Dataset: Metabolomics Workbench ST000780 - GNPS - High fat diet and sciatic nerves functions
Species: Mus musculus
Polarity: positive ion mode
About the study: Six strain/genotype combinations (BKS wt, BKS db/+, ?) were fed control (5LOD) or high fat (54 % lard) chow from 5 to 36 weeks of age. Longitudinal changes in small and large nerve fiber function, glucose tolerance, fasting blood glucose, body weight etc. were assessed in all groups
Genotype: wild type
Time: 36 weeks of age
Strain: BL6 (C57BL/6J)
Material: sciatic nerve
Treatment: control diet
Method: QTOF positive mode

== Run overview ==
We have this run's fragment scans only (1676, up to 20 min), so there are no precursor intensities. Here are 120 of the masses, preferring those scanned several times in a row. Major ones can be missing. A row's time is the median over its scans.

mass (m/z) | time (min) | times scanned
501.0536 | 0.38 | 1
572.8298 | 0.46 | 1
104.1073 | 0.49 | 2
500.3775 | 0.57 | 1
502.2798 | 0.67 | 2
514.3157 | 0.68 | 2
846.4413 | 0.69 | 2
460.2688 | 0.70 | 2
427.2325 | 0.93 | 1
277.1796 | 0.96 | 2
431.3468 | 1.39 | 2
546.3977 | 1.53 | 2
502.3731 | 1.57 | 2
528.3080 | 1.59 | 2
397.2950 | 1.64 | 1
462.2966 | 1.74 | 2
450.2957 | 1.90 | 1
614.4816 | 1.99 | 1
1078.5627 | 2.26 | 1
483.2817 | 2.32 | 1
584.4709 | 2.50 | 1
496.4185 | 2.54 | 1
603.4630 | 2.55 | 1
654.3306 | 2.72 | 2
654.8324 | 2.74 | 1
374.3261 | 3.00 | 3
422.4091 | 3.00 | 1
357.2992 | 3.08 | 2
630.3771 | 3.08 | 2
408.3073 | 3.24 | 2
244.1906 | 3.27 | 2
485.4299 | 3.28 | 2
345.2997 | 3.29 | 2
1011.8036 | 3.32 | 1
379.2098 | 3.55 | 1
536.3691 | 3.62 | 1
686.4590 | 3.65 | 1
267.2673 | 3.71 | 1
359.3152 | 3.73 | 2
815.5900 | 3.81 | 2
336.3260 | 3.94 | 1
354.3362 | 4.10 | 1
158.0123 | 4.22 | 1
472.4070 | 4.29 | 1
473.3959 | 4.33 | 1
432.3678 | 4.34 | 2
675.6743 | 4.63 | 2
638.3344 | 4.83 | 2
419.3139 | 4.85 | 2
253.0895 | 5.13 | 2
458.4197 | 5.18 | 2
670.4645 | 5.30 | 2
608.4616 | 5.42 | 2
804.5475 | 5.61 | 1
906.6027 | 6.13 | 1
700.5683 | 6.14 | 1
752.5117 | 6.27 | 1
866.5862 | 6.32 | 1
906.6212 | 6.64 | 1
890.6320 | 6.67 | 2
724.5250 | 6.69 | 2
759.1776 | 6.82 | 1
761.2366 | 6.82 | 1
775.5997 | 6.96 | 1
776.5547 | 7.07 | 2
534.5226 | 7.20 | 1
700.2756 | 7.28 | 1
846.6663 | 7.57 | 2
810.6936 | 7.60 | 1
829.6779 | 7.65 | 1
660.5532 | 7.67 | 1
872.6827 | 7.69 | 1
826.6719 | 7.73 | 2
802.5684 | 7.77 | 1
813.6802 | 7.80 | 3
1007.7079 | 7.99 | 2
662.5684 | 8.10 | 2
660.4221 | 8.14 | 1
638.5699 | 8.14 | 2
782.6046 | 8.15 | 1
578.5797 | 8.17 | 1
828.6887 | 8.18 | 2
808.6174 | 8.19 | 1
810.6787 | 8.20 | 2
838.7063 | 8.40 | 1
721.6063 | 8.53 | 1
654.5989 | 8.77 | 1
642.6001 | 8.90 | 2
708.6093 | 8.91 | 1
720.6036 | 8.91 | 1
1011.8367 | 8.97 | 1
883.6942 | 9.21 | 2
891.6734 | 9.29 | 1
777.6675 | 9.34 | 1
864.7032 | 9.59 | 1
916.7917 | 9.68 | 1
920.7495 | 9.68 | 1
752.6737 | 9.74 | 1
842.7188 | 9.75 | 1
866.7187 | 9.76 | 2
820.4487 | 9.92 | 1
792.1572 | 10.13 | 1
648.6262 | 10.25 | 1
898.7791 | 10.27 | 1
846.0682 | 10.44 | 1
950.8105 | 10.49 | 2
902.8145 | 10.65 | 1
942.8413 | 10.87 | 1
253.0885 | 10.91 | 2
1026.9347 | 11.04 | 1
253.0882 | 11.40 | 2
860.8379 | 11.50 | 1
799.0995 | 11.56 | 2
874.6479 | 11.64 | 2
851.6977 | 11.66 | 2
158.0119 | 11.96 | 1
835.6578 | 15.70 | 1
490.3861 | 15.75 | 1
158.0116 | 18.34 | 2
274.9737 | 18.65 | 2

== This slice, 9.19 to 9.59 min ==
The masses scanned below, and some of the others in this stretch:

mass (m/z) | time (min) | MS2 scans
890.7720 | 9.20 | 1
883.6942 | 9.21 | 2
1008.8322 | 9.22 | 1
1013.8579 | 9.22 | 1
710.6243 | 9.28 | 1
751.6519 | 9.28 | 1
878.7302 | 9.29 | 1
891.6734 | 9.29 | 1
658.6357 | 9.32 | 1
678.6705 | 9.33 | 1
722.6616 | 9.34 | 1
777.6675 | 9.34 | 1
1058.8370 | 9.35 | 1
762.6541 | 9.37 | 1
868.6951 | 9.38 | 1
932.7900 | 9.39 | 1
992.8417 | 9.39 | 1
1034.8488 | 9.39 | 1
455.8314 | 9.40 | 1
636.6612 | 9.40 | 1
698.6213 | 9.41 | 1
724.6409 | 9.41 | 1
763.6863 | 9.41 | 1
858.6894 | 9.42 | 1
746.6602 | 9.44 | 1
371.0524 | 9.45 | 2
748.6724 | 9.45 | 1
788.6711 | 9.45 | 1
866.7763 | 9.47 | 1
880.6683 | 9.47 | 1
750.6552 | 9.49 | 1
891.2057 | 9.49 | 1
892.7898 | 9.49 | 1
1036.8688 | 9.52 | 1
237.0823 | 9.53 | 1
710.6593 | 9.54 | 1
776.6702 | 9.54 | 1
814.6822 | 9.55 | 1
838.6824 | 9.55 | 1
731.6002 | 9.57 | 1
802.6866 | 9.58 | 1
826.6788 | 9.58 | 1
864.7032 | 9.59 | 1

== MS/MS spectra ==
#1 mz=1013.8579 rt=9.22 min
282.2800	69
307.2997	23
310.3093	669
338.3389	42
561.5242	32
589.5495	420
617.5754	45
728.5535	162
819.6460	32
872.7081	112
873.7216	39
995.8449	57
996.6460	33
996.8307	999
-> Ion formula probably C59H118N2O8P+. (p = 0.61).
Chance of each structure for C59H114NO8P [M+NH4]+:
0.15 CCCCCCCCC=CCCCCCCCCOCC(COP(=O)(O)OCCNC(=O)CCCCCCCCCCCCCCCCC)OC(=O)CCCCCCCC=CCCCCCCCC
0.85 something else

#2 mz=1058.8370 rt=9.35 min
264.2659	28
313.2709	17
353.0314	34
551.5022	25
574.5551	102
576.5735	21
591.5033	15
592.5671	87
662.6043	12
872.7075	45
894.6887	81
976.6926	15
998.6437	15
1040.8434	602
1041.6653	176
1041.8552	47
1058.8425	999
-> Likely the lipid Hex2Cer 48:1;O2 (C60H115NO13, [M+H]+). (p = 0.76)

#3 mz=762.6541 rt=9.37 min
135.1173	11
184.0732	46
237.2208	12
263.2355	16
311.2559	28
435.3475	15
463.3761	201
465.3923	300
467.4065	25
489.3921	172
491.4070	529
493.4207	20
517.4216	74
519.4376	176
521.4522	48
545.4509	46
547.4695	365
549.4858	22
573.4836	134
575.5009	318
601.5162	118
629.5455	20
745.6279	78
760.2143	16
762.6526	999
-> Lipid: TG 44:3 (C47H84O6, [M+NH4]+).

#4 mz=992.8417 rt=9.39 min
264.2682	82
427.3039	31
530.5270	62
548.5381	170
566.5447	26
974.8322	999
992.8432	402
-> Likely formula C60H113NO9 ([M+H]+, ion C60H114NO9+). (p = 0.98). Class: Sphingolipids.
Chance of each structure for C60H113NO9 [M+H]+:
0.09 CCCCCCCCC=CCCCCCCCC(=O)OCC1OC(OCC(NC(=O)CCCCCCCCCCCCCCCCC)C(O)C=CCCCCCCCCCCCCC)C(O)C(O)C1O (in silico)
0.06 CCCCCCC=CCCCCCCCCCC(=O)OC1C(OCC(NC(=O)CCCCCCCCCCCCCCCCC)C(O)C=CCCCCCCCCCCCCC)OC(CO)C(O)C1O (in silico)
0.85 something else

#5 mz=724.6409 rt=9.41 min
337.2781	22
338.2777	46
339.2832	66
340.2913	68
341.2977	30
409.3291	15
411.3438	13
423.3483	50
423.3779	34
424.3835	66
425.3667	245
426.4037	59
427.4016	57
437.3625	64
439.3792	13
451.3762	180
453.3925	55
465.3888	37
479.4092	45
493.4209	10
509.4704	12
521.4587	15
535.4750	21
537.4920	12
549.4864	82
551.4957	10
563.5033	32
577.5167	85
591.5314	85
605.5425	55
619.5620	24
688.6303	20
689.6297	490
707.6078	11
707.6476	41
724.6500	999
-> Composition C44H86NO6+; not identified further. (p = 0.91)

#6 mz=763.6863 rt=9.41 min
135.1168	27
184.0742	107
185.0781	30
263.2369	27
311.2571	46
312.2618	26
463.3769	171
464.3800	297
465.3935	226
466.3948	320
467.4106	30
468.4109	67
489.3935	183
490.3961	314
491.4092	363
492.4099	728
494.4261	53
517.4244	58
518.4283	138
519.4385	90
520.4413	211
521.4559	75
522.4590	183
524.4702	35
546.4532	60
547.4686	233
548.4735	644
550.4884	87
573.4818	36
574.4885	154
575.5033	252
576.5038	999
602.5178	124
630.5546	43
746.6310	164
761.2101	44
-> Ion formula probably C47H91N2O5+. Another ion of the same compound would help confirm this.

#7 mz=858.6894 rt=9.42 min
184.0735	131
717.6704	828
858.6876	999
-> Ion formula probably C49H97NO8P+. (p = 0.85) Class: Glycerophospholipids.

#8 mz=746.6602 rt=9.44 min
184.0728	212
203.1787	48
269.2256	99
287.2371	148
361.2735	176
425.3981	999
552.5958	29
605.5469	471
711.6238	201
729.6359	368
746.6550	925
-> Fragments are those of a diacylglycerol. Mass fits DG 20:4_24:0, C47H84O5, as [M+NH4]+.

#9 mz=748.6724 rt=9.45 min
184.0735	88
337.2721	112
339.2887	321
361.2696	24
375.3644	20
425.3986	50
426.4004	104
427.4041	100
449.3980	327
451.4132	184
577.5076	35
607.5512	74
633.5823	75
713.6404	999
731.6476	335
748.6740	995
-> Losses from the precursor: NH3 to 731.6476, H2O + NH3 to 713.6404. No formula scored well. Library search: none.

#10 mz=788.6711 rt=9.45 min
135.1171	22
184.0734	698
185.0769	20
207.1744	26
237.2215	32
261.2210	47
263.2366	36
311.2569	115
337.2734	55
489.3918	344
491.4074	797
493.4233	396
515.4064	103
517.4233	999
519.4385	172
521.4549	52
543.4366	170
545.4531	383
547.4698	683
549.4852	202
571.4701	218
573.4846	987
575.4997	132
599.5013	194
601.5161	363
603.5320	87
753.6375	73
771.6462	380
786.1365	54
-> triacylglycerol; TG 46:4; C49H86O6; [M+NH4]+.

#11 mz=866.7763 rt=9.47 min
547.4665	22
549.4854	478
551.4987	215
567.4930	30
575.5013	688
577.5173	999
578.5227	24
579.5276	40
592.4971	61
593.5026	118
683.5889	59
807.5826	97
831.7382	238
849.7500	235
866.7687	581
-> C53H100O7, [M+NH4]+: TG 50:1;O or an isomer (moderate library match).

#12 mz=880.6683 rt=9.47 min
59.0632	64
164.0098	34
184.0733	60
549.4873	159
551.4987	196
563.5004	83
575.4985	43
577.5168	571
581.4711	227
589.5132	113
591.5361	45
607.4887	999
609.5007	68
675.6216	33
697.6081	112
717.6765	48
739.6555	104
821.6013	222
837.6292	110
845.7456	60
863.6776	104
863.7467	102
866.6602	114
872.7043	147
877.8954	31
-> Losses from the precursor: C3H9N to 821.6013, C2H8NO4P to 739.6555. Ion formula probably C49H96NNaO8P+. Another ion of the same compound would help confirm this. (p = 0.67)

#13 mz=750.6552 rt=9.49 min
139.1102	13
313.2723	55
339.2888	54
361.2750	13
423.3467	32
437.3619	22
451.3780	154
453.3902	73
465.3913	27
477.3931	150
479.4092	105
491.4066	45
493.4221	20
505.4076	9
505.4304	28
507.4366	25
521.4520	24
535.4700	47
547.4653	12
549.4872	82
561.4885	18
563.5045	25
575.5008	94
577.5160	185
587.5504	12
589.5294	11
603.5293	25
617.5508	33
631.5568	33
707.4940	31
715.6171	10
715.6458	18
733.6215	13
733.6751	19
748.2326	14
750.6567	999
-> Lipid: TG 43:2 (C46H84O6, [M+NH4]+).

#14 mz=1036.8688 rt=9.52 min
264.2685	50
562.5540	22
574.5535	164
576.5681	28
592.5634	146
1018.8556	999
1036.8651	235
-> Likely formula C62H117NO10 ([M+H]+, ion C62H118NO10+).

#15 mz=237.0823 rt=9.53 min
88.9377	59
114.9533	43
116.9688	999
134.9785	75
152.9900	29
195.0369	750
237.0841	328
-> Reads as inorganic or metal-containing ion. (p = 0.93)

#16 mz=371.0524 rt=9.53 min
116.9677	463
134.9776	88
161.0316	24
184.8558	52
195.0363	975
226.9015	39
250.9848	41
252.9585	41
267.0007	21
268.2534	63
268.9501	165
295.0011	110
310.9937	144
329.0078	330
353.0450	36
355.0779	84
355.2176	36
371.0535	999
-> Reads as metal adduct ion. (p = 0.78)

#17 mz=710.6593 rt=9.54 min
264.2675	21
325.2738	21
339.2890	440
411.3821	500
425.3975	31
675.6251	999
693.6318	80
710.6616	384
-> [M+NH4]+ of DG 18:1_23:0, C44H84O5 (rule-based lipid annotation).

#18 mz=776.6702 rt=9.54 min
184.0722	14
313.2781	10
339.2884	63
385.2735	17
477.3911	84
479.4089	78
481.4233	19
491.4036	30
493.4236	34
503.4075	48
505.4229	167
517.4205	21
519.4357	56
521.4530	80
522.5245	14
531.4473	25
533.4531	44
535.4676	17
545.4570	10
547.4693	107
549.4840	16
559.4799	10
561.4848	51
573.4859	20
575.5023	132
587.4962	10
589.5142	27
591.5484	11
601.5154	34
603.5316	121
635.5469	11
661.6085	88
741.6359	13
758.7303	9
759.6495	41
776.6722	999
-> triacylglycerol; TG 45:3; C48H86O6; [M+NH4]+.

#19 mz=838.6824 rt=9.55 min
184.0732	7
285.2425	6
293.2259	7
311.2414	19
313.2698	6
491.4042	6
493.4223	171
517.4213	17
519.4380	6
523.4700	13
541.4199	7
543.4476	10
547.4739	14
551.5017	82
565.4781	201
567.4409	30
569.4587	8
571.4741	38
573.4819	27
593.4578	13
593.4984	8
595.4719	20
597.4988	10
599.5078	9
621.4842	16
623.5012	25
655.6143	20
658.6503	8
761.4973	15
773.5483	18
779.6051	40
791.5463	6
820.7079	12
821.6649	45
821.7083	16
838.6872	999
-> Level 3: TG 50:7 | C53H88O6 | [M+NH4]+. Sum composition; the individual chains are not resolved.

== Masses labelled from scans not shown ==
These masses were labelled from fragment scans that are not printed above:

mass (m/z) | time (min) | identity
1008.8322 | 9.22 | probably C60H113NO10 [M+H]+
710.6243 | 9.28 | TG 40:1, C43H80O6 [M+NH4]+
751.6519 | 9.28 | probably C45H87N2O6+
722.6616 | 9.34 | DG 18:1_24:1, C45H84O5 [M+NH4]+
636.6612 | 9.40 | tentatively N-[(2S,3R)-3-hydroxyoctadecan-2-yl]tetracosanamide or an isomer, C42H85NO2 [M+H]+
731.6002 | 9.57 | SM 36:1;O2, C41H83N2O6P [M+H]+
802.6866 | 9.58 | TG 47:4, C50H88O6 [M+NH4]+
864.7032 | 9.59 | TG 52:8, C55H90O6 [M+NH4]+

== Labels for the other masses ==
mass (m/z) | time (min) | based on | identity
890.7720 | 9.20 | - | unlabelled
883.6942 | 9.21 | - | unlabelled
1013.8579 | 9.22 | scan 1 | tentatively C59H118N2O8P+
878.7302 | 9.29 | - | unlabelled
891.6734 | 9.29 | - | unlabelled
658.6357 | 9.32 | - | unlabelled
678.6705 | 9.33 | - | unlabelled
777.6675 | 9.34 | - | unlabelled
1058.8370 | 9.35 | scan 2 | likely Hex2Cer 48:1;O2, C60H115NO13 [M+H]+
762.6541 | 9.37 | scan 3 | TG 44:3, C47H84O6 [M+NH4]+
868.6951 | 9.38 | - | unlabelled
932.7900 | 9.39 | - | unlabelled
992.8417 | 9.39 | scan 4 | probably C60H113NO9 [M+H]+
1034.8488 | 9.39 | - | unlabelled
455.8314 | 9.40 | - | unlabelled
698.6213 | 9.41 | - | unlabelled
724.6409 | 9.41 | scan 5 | C44H86NO6+
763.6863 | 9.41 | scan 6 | tentatively C47H91N2O5+
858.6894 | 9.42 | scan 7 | tentatively C49H97NO8P+
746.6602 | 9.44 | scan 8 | DG 20:4_24:0, C47H84O5 [M+NH4]+
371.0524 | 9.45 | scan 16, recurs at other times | probably a metal adduct ion (perhaps background, or a peak's tail)
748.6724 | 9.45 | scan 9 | unlabelled
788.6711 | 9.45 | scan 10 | TG 46:4, C49H86O6 [M+NH4]+
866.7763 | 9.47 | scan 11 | tentatively TG 50:1;O or an isomer, C53H100O7 [M+NH4]+
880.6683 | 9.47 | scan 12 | tentatively C49H96NNaO8P+
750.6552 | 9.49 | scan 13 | TG 43:2, C46H84O6 [M+NH4]+
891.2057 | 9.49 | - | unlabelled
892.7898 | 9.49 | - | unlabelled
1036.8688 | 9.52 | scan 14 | probably C62H117NO10 [M+H]+
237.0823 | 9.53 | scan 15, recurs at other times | probably an inorganic or metal-containing ion (perhaps background, or a peak's tail)
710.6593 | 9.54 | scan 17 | DG 18:1_23:0, C44H84O5 [M+NH4]+
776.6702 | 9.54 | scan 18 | TG 45:3, C48H86O6 [M+NH4]+
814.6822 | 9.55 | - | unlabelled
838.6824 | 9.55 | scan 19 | TG 50:7, C53H88O6 [M+NH4]+
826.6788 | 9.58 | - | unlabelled